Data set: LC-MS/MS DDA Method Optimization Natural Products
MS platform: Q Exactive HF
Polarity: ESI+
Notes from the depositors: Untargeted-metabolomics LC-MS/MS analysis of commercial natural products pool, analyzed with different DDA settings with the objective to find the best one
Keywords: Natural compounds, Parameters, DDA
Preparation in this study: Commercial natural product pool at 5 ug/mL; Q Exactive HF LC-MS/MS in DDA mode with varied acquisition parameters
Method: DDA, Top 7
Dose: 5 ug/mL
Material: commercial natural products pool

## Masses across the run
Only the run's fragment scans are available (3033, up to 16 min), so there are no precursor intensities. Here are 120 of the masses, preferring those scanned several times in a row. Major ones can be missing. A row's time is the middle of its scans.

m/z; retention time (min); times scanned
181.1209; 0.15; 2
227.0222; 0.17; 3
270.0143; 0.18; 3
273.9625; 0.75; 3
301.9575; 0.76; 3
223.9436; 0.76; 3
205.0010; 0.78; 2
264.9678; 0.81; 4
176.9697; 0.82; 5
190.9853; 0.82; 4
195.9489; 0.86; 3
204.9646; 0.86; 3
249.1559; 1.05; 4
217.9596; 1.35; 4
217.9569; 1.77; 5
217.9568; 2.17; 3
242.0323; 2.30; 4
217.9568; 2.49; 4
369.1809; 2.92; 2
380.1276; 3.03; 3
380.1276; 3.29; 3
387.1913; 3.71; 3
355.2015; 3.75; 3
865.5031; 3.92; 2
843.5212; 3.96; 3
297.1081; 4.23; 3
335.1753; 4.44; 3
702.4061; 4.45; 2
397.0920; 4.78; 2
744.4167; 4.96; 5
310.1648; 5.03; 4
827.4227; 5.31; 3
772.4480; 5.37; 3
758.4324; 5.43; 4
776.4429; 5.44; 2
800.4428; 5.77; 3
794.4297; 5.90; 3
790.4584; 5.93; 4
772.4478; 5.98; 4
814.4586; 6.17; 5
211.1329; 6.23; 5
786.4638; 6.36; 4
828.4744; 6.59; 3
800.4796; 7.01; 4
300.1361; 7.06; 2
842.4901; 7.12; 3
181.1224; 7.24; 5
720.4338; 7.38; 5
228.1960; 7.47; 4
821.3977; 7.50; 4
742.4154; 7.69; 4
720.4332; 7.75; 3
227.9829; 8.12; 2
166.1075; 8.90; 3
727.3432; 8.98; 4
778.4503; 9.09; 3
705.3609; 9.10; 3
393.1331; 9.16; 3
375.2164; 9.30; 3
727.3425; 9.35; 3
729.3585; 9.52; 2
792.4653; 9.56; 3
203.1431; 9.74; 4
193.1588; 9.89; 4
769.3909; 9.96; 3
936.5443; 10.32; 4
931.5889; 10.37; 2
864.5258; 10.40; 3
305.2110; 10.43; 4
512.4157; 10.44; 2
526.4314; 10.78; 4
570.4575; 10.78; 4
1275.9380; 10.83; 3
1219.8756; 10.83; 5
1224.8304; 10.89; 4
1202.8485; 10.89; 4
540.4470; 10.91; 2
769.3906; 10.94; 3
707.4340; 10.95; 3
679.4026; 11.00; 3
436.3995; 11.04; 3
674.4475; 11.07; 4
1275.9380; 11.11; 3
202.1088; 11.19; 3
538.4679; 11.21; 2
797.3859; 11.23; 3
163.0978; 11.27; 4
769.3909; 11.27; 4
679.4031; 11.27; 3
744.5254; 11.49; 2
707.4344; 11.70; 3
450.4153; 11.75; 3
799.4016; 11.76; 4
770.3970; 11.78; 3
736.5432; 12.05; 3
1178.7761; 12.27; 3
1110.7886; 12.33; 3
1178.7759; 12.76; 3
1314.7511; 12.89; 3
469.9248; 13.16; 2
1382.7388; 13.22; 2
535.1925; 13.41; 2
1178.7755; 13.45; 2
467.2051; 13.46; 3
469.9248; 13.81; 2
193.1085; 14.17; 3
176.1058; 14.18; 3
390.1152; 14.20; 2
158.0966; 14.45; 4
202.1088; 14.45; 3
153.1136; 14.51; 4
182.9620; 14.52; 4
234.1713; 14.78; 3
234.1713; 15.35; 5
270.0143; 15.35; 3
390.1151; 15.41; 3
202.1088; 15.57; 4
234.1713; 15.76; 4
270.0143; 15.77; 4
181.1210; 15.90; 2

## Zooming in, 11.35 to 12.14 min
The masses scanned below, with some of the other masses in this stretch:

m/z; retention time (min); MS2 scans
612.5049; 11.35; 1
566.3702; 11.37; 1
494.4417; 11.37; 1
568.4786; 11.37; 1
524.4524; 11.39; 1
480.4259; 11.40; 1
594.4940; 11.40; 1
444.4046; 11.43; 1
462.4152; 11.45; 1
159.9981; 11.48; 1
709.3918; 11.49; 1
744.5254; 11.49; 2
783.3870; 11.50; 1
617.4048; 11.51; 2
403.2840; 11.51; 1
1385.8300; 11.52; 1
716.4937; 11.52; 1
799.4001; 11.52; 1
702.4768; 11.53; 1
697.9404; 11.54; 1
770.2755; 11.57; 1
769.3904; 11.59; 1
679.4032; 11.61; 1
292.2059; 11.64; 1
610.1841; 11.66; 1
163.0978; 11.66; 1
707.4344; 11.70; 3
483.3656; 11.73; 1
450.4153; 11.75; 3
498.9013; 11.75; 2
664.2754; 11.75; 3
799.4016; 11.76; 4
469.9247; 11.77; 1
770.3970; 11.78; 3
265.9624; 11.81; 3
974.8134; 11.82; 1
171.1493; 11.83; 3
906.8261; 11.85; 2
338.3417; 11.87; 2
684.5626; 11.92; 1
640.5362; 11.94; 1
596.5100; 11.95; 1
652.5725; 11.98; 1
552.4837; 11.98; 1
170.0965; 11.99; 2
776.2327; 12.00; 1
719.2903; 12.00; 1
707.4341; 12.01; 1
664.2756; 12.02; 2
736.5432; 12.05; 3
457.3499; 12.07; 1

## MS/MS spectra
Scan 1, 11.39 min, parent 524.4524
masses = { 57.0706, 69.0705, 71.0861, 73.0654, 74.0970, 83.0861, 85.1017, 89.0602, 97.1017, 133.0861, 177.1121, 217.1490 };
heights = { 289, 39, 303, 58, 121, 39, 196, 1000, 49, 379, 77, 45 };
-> Tentatively CCCCCCCCCCCCCCCCOCCOCCOCCOCCOCCOCCO or a related isomer (C28H58O7, [M+NH4]+). (p = 0.67). Class: Organooxygen compounds.
Fragment ions: m/z 57.0706 C4H9+; m/z 71.0861 C5H11+; m/z 73.0654 C4H9O+; m/z 85.1017 C6H13+; m/z 97.1017 C7H13+

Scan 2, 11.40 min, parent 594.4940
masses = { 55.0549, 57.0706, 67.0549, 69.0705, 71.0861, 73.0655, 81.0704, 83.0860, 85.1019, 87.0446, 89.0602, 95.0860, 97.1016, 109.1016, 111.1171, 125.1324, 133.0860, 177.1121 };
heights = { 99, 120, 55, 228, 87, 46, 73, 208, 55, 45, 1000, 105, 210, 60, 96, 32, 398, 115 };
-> Tentatively CCCCCCCCC=CCCCCCCCCOCCOCCOCCOCCOCCOCCOCCO or a related isomer (C32H64O8, [M+NH4]+). (p = 0.61).
Fragment ions: m/z 55.0549 C4H7+; m/z 57.0706 C4H9+; m/z 67.0549 C5H7+; m/z 69.0705 C5H9+; m/z 71.0861 C5H11+; m/z 73.0655 C4H9O+; m/z 81.0704 C6H9+; m/z 83.0860 C6H11+; m/z 85.1019 C6H13+; m/z 87.0446 C4H7O2+; m/z 95.0860 C7H11+; m/z 97.1016 C7H13+; m/z 109.1016 C8H13+; m/z 111.1171 C8H15+

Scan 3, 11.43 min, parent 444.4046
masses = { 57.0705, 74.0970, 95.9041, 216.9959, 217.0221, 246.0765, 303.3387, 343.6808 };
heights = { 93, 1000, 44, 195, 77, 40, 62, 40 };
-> Best ion formula, uncertain: C26H54NO4+. This ion alone may not settle the call. (p = 0.89).
Fragment ions: m/z 57.0705 C4H9+; m/z 74.0970 C4H12N+

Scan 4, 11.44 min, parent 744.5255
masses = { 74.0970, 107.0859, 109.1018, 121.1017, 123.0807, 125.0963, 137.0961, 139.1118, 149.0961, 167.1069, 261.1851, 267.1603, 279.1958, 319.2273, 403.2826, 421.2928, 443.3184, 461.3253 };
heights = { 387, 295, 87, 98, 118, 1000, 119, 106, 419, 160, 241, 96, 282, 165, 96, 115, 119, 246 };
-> Composition C40H74NO11+; not identified further. (p = 0.99).
Fragment ions: m/z 107.0859 C8H11+; m/z 109.1018 C8H13+; m/z 121.1017 C9H13+; m/z 123.0807 C8H11O+; m/z 125.0963 C8H13O+; m/z 137.0961 C9H13O+; m/z 139.1118 C9H15O+; m/z 149.0961 C10H13O+; m/z 167.1069 C10H15O2+; m/z 261.1851 C17H25O2+; m/z 267.1603 C15H23O4+; m/z 279.1958 C17H27O3+; m/z 319.2273 C20H31O3+

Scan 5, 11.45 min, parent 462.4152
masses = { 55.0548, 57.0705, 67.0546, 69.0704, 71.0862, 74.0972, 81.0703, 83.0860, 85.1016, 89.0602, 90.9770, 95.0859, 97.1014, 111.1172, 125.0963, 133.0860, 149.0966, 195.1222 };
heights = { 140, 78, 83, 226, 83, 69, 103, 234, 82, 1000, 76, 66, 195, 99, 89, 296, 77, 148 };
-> Tentatively 2-[2-[2-(2-octadec-9-enoxyethoxy)ethoxy]ethoxy]ethanol, CCCCCCCCC=CCCCCCCCCOCCOCCOCCOCCO or a related isomer (C26H52O5, [M+NH4]+). (p = 0.62). Class: Organooxygen compounds.
Fragment ions: m/z 55.0548 C4H7+; m/z 57.0705 C4H9+; m/z 67.0546 C5H7+; m/z 69.0704 C5H9+; m/z 71.0862 C5H11+; m/z 81.0703 C6H9+; m/z 83.0860 C6H11+; m/z 85.1016 C6H13+; m/z 95.0859 C7H11+; m/z 97.1014 C7H13+; m/z 111.1172 C8H15+; m/z 125.0963 C8H13O+; m/z 149.0966 C10H13O+; m/z 195.1222 C8H19O5+

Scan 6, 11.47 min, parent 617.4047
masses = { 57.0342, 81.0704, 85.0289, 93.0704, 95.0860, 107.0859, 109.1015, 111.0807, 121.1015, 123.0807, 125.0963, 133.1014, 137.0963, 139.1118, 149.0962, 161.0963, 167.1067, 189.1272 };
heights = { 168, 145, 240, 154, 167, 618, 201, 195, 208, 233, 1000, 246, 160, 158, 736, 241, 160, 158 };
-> Best ion formula, uncertain: C36H57O8+. (p = 0.58).
Fragment ions: m/z 57.0342 C3H5O+; m/z 81.0704 C6H9+; m/z 85.0289 C4H5O2+; m/z 93.0704 C7H9+; m/z 95.0860 C7H11+; m/z 107.0859 C8H11+; m/z 109.1015 C8H13+; m/z 111.0807 C7H11O+; m/z 121.1015 C9H13+; m/z 123.0807 C8H11O+; m/z 125.0963 C8H13O+; m/z 133.1014 C10H13+; m/z 137.0963 C9H13O+; m/z 139.1118 C9H15O+; m/z 149.0962 C10H13O+; m/z 161.0963 C11H13O+; m/z 167.1067 C10H15O2+; m/z 189.1272 C13H17O+

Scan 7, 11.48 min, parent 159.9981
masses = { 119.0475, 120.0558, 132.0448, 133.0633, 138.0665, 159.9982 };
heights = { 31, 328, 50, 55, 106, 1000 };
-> No formula scored well. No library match.

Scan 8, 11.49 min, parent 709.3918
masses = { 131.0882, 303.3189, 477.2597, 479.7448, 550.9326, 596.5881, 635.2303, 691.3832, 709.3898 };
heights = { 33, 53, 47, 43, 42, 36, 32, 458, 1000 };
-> Likely formula C39H58O10 ([M+Na]+, ion C39H58NaO10+). This scan alone may not settle the call. (p = 0.89).
Fragment ions: m/z 691.3832 C39H56NaO9+; m/z 709.3898 precursor

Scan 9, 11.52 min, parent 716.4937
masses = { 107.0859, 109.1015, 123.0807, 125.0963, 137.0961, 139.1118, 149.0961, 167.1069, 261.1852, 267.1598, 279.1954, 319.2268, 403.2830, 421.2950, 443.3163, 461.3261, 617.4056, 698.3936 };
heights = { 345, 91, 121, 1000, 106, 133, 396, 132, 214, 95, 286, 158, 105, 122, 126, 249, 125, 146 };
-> Tentatively CCC1(C2OC(C3OC(CO)(OC)C(C)CC3C)CC2C)CCC(C2(C)CCC3(CC(O)C(C)C(C(C)C(OC)C(C)C(=O)OC)O3)O2)O1 or a related isomer (C38H66O11, [M+NH4]+). (p = 0.52).
Fragment ions: m/z 107.0859 C8H11+; m/z 109.1015 C8H13+; m/z 123.0807 C8H11O+; m/z 125.0963 C8H13O+; m/z 137.0961 C9H13O+; m/z 139.1118 C9H15O+; m/z 149.0961 C10H13O+; m/z 167.1069 C10H15O2+; m/z 261.1852 C17H25O2+; m/z 267.1598 C15H23O4+; m/z 279.1954 C17H27O3+; m/z 319.2268 C20H31O3+; m/z 421.2950 C25H41O5+; m/z 617.4056 C36H57O8+
Structure candidates for C38H66O11 [M+NH4]+, most likely first: 0.11 CCC1(C2OC(C3OC(CO)(OC)C(C)CC3C)CC2C)CCC(C2(C)CCC3(CC(O)C(C)C(C(C)C(OC)C(C)C(=O)OC)O3)O2)O1; 0.04 CCOC1(CO)OC(C2CC(C)C(C3(CC)CCC(C4(C)CCC5(CC(O)C(C)C(C(C)C(OC)C(C)C(=O)O)O5)O4)O3)O2)C(C)CC1C; 0.85 not listed

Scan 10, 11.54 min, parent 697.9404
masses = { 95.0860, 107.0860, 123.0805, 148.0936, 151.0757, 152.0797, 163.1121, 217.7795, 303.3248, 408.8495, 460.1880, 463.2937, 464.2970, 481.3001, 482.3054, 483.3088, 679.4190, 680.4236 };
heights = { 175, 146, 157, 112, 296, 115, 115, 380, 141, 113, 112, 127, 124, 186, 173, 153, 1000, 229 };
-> Fragments with one fitting formula: 163.1121 C11H15O+, 151.0757 C9H11O2+, 123.0805 C8H11O+, 107.0860 C8H11+, 95.0860 C7H11+. No formula scored well. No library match.

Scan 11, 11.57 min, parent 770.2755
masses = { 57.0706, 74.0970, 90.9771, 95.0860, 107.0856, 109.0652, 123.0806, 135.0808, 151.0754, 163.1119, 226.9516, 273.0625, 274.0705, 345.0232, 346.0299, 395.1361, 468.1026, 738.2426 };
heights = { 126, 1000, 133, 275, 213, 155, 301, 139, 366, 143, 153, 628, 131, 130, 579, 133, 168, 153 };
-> Fragments with one fitting formula: 163.1119 C11H15O+, 135.0808 C9H11O+, 123.0806 C8H11O+, 109.0652 C7H9O+, 107.0856 C8H11+, 95.0860 C7H11+. No formula scored well. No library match.

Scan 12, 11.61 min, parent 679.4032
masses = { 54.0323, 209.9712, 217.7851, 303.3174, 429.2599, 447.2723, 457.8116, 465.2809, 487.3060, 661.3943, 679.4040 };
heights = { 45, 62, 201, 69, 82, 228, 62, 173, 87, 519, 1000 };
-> Tentatively Monensin B, COC(C(C)C(=O)O)C(C)C1OC2(CCC(C)(C3CCC(C)(C4OC(C5OC(O)(CO)C(C)CC5C)CC4C)O3)O2)CC(O)C1C or a related isomer (C35H60O11, [M+Na]+). (p = 0.52).
Fragment ions: m/z 447.2723 C24H40NaO6+; m/z 661.3943 C35H58NaO10+; m/z 679.4040 precursor
Structure candidates for C35H60O11 [M+Na]+, most likely first: 0.36 Monensin B, COC(C(C)C(=O)O)C(C)C1OC2(CCC(C)(C3CCC(C)(C4OC(C5OC(O)(CO)C(C)CC5C)CC4C)O3)O2)CC(O)C1C; 0.64 not listed

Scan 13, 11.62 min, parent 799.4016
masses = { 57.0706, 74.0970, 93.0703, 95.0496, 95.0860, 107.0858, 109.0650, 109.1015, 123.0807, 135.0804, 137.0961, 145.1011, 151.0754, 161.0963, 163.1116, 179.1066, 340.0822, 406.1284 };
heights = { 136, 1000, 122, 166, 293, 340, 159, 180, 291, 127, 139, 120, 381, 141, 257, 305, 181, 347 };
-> Best ion formula, uncertain: C42H59N2O13+. (p = 0.61).
Fragment ions: m/z 57.0706 C4H9+; m/z 74.0970 C4H12N+; m/z 93.0703 C7H9+; m/z 95.0496 C6H7O+; m/z 95.0860 C7H11+; m/z 107.0858 C8H11+; m/z 109.0650 C7H9O+; m/z 109.1015 C8H13+; m/z 123.0807 C8H11O+; m/z 135.0804 C9H11O+; m/z 137.0961 C9H13O+; m/z 145.1011 C11H13+; m/z 151.0754 C9H11O2+; m/z 161.0963 C11H13O+; m/z 163.1116 C11H15O+; m/z 179.1066 C11H15O2+; m/z 340.0822 C18H14NO6+; m/z 406.1284 C23H20NO6+

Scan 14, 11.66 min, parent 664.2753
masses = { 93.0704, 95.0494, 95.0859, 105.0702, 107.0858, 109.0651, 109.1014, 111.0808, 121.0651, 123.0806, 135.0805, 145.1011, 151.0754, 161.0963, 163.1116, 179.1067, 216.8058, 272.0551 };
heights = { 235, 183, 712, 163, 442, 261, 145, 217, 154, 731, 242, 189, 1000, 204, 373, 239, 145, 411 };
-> Composition C36H42NO11+; not identified further. (p = 0.93).
Fragment ions: m/z 93.0704 C7H9+; m/z 95.0494 C6H7O+; m/z 95.0859 C7H11+; m/z 105.0702 C8H9+; m/z 107.0858 C8H11+; m/z 109.0651 C7H9O+; m/z 109.1014 C8H13+; m/z 111.0808 C7H11O+; m/z 121.0651 C8H9O+; m/z 123.0806 C8H11O+; m/z 135.0805 C9H11O+; m/z 145.1011 C11H13+; m/z 151.0754 C9H11O2+; m/z 161.0963 C11H13O+; m/z 163.1116 C11H15O+; m/z 179.1067 C11H15O2+; m/z 272.0551 C14H10NO5+

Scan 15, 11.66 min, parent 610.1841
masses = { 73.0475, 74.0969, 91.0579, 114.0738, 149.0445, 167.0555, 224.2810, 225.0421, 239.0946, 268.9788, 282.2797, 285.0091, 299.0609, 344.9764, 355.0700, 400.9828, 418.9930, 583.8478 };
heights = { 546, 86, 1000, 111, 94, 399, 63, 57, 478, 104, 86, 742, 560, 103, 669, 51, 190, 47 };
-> Likely siloxane background ion. (p = 0.95)

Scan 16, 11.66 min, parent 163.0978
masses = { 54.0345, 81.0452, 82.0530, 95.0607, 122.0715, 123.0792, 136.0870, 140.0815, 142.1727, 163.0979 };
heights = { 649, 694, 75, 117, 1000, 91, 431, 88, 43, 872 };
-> Composition C8H11N4+; not identified further. (p = 1.00).
Fragment ions: m/z 54.0345 C3H4N+; m/z 81.0452 C4H5N2+; m/z 95.0607 C5H7N2+; m/z 122.0715 C6H8N3+; m/z 136.0870 C7H10N3+; m/z 163.0979 precursor

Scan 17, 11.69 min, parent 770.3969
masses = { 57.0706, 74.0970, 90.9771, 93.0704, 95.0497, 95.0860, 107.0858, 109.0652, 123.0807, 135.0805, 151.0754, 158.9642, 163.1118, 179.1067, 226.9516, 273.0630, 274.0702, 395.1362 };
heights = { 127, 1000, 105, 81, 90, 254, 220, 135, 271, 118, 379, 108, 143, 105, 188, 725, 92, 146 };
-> Fragments with one fitting formula: 163.1118 C11H15O+, 151.0754 C9H11O2+, 135.0805 C9H11O+, 123.0807 C8H11O+, 109.0652 C7H9O+, 107.0858 C8H11+, 95.0860 C7H11+, 93.0704 C7H9+. No formula scored well. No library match.

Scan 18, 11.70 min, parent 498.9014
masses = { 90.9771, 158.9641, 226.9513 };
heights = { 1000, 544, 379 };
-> Likely salt cluster ion. (p = 0.96)

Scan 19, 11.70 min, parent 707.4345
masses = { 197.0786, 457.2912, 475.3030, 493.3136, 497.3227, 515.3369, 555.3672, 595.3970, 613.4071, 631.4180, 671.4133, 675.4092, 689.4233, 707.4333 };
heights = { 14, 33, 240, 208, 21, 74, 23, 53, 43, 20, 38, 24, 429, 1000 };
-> Likely formula C37H64O11 ([M+Na]+, ion C37H64NaO11+). (p = 1.00). Class: Fatty Acyls.
Fragment ions: m/z 475.3030 C26H44NaO6+; m/z 493.3136 C26H46NaO7+; m/z 613.4071 C35H58NaO7+; m/z 631.4180 C35H60NaO8+; m/z 675.4092 C36H60NaO10+; m/z 689.4233 C37H62NaO10+; m/z 707.4333 precursor
Structure candidates for C37H64O11 [M+Na]+, most likely first: 0.13 CCC1(C2CCC(CC)(C3OC(C4OC(O)(CO)C(C)CC4C)CC3C)O2)CCC2(CC(O)C(C)C(C(C)C(OC)C(C)C(=O)O)O2)O1; 0.08 CCC(C(=O)O)C(OC)C(C)C1OC2(CCC(C)(C3CCC(CC)(C4OC(C5OC(O)(CO)C(C)CC5C)CC4C)O3)O2)CC(O)C1C; 0.04 CCC1(C2OC(C3OC(O)(CO)C(C)CC3C)CC2C)CCC(C2(C)CCC3(CC(OC)C(C)C(C(C)C(OC)C(C)C(=O)O)O3)O2)O1; 0.75 not listed

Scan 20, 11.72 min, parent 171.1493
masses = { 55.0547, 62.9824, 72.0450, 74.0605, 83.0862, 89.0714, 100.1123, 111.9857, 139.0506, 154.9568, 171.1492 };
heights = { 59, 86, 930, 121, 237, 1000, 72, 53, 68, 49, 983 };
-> Likely formula C9H18N2O ([M+H]+, ion C9H19N2O+). (p = 0.89).
Fragment ions: m/z 55.0547 C4H7+; m/z 72.0450 C3H6NO+; m/z 74.0605 C3H8NO+; m/z 83.0862 C6H11+; m/z 89.0714 C3H9N2O+; m/z 100.1123 C6H14N+; m/z 171.1492 precursor
Structure candidates for C9H18N2O [M+H]+, most likely first: 0.15 3-Cyclohexyl-1,1-dimethylurea, CN(C)C(=O)NC1CCCCC1; 0.85 not listed

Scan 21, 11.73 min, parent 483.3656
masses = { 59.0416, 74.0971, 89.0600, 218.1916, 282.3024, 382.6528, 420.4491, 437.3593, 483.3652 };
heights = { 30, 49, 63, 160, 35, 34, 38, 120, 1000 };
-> Best ion formula, uncertain: C26H52NaO6+. This scan alone may not settle the call.

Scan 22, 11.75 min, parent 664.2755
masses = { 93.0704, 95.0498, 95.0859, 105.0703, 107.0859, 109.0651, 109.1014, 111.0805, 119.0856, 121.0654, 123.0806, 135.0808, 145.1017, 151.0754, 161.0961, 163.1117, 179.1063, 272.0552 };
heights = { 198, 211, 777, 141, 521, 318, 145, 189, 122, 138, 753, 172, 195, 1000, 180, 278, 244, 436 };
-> Composition C36H42NO11+; not identified further. (p = 0.93).
Fragment ions: m/z 93.0704 C7H9+; m/z 95.0498 C6H7O+; m/z 95.0859 C7H11+; m/z 105.0703 C8H9+; m/z 107.0859 C8H11+; m/z 109.0651 C7H9O+; m/z 109.1014 C8H13+; m/z 111.0805 C7H11O+; m/z 119.0856 C9H11+; m/z 121.0654 C8H9O+; m/z 123.0806 C8H11O+; m/z 135.0808 C9H11O+; m/z 145.1017 C11H13+; m/z 151.0754 C9H11O2+; m/z 161.0961 C11H13O+; m/z 163.1117 C11H15O+; m/z 179.1063 C11H15O2+; m/z 272.0552 C14H10NO5+

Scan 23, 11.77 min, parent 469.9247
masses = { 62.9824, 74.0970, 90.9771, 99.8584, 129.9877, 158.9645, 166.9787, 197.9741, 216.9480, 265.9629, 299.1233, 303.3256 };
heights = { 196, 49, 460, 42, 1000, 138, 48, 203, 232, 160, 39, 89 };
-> Likely inorganic or metal-containing ion. (p = 0.80)

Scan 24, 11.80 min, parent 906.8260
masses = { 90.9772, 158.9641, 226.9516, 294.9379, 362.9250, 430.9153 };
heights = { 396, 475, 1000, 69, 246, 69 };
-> Likely salt cluster ion. This scan alone may not settle the call. (p = 0.88)

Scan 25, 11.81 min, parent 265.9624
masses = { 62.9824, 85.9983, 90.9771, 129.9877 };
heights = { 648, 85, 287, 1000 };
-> Likely inorganic or metal-containing ion. (p = 0.80)

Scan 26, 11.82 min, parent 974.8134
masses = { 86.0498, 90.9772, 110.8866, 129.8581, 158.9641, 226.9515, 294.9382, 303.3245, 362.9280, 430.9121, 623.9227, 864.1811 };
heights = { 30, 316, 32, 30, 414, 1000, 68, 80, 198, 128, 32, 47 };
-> Likely salt cluster ion. (p = 0.88)

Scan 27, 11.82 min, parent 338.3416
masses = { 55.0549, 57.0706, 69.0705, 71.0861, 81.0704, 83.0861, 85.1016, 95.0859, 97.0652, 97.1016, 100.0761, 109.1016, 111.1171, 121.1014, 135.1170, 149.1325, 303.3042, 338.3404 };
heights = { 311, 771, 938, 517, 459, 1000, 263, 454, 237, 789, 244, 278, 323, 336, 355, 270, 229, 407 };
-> Likely formula C22H43NO ([M+H]+, ion C22H44NO+). (p = 0.94).
Fragment ions: m/z 55.0549 C4H7+; m/z 57.0706 C4H9+; m/z 69.0705 C5H9+; m/z 71.0861 C5H11+; m/z 81.0704 C6H9+; m/z 83.0861 C6H11+; m/z 85.1016 C6H13+; m/z 95.0859 C7H11+; m/z 97.0652 C6H9O+; m/z 97.1016 C7H13+; m/z 100.0761 C5H10NO+; m/z 109.1016 C8H13+; m/z 111.1171 C8H15+; m/z 121.1014 C9H13+; m/z 135.1170 C10H15+; m/z 149.1325 C11H17+; m/z 303.3042 C22H39+; m/z 338.3404 precursor

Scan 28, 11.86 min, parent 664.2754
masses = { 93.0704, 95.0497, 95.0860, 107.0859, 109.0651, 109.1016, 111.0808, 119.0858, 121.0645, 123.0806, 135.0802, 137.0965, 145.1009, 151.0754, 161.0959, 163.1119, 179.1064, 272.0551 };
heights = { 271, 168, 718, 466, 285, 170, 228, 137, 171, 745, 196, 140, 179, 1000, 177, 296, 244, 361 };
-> Composition C36H42NO11+; not identified further. (p = 0.93).
Fragment ions: m/z 93.0704 C7H9+; m/z 95.0497 C6H7O+; m/z 95.0860 C7H11+; m/z 107.0859 C8H11+; m/z 109.0651 C7H9O+; m/z 109.1016 C8H13+; m/z 111.0808 C7H11O+; m/z 119.0858 C9H11+; m/z 121.0645 C8H9O+; m/z 123.0806 C8H11O+; m/z 135.0802 C9H11O+; m/z 137.0965 C9H13O+; m/z 145.1009 C11H13+; m/z 151.0754 C9H11O2+; m/z 161.0959 C11H13O+; m/z 163.1119 C11H15O+; m/z 179.1064 C11H15O2+; m/z 272.0551 C14H10NO5+

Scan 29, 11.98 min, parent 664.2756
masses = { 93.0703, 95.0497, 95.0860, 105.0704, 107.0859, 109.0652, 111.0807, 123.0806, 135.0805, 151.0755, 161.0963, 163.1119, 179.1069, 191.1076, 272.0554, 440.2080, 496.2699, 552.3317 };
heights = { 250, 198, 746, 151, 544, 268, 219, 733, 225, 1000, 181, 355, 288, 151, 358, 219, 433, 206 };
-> Composition C36H42NO11+; not identified further. (p = 0.93).
Fragment ions: m/z 93.0703 C7H9+; m/z 95.0497 C6H7O+; m/z 95.0860 C7H11+; m/z 105.0704 C8H9+; m/z 107.0859 C8H11+; m/z 109.0652 C7H9O+; m/z 111.0807 C7H11O+; m/z 123.0806 C8H11O+; m/z 135.0805 C9H11O+; m/z 151.0755 C9H11O2+; m/z 161.0963 C11H13O+; m/z 163.1119 C11H15O+; m/z 179.1069 C11H15O2+; m/z 191.1076 C12H15O2+; m/z 272.0554 C14H10NO5+; m/z 440.2080 C25H30NO6+; m/z 496.2699 C29H38NO6+

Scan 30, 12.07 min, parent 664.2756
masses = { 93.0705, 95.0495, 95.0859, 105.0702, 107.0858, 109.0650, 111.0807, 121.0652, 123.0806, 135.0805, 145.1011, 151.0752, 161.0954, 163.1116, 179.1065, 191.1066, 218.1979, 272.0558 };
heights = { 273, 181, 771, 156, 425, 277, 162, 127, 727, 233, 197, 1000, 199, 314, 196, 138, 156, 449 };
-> Composition C36H42NO11+; not identified further. (p = 0.93).
Fragment ions: m/z 93.0705 C7H9+; m/z 95.0495 C6H7O+; m/z 95.0859 C7H11+; m/z 105.0702 C8H9+; m/z 107.0858 C8H11+; m/z 109.0650 C7H9O+; m/z 111.0807 C7H11O+; m/z 121.0652 C8H9O+; m/z 123.0806 C8H11O+; m/z 135.0805 C9H11O+; m/z 145.1011 C11H13+; m/z 151.0752 C9H11O2+; m/z 161.0954 C11H13O+; m/z 163.1116 C11H15O+; m/z 179.1065 C11H15O2+; m/z 191.1066 C12H15O2+; m/z 272.0558 C14H10NO5+

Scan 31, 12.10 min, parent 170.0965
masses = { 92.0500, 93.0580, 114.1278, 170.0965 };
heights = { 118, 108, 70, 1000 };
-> Composition C12H12N+; not identified further. (p = 1.00). Class: Benzene and substituted derivatives.
Fragment ions: m/z 92.0500 C6H6N+; m/z 93.0580 C6H7N+•; m/z 170.0965 precursor

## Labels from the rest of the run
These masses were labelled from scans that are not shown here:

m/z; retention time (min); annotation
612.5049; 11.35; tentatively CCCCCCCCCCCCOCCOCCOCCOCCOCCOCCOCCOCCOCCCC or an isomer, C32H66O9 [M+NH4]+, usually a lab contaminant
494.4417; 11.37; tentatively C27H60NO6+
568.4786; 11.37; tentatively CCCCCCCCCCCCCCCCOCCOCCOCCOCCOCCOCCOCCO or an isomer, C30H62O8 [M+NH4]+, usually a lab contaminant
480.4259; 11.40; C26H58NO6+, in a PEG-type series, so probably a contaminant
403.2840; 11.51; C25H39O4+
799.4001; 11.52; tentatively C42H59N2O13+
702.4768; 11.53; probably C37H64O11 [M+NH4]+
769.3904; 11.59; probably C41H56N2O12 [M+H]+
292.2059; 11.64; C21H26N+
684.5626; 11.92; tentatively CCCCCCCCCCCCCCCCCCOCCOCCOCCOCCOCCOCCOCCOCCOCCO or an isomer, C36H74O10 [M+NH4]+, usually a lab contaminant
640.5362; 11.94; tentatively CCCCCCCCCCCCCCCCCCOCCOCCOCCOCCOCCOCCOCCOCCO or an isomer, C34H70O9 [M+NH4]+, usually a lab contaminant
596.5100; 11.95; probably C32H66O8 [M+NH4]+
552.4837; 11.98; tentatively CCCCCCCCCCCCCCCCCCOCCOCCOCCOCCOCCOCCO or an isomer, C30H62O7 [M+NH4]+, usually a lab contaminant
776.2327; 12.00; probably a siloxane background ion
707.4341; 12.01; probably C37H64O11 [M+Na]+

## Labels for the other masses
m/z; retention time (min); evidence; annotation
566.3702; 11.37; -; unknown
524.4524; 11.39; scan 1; tentatively CCCCCCCCCCCCCCCCOCCOCCOCCOCCOCCOCCO or an isomer, C28H58O7 [M+NH4]+, usually a lab contaminant
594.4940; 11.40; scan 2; tentatively CCCCCCCCC=CCCCCCCCCOCCOCCOCCOCCOCCOCCOCCO or an isomer, C32H64O8 [M+NH4]+, usually a lab contaminant
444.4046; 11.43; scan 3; tentatively C26H54NO4+
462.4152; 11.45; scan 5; tentatively 2-[2-[2-(2-octadec-9-enoxyethoxy)ethoxy]ethoxy]ethanol or an isomer, C26H52O5 [M+NH4]+, usually a lab contaminant
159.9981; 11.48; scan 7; unknown
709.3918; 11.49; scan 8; probably C39H58O10 [M+Na]+
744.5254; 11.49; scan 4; C40H74NO11+
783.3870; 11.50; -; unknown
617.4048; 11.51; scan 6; tentatively C36H57O8+
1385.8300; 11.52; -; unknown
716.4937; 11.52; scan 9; tentatively CCC1(C2OC(C3OC(CO)(OC)C(C)CC3C)CC2C)CCC(C2(C)CCC3(CC(O)C(C)C(C(C)C(OC)C(C)C(=O)OC)O3)O2)O1 or an isomer, C38H66O11 [M+NH4]+
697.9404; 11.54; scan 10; unknown
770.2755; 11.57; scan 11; unknown
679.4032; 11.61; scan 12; tentatively Monensin B or an isomer, C35H60O11 [M+Na]+
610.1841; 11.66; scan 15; probably a siloxane background ion
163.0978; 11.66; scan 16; C8H11N4+
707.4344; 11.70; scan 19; probably C37H64O11 [M+Na]+
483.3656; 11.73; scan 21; tentatively C26H52NaO6+
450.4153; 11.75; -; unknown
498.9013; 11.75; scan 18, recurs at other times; probably a salt cluster ion (perhaps background, or a peak's tail)
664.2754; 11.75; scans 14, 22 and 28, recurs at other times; C36H42NO11+ (perhaps background, or a peak's tail)
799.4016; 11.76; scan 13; tentatively C42H59N2O13+
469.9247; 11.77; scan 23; probably an inorganic or metal-containing ion
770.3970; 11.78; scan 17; unknown
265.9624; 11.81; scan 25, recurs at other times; probably an inorganic or metal-containing ion (perhaps background, or a peak's tail)
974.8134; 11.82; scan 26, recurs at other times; probably a salt cluster ion (perhaps background, or a peak's tail)
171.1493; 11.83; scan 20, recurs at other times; probably C9H18N2O [M+H]+ (perhaps background, or a peak's tail)
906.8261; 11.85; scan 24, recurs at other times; probably a salt cluster ion (perhaps background, or a peak's tail)
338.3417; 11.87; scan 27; probably C22H43NO [M+H]+
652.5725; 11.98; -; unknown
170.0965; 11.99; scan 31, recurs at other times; C12H12N+ (perhaps background, or a peak's tail)
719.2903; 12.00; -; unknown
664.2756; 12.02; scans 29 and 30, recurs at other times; C36H42NO11+ (perhaps background, or a peak's tail)
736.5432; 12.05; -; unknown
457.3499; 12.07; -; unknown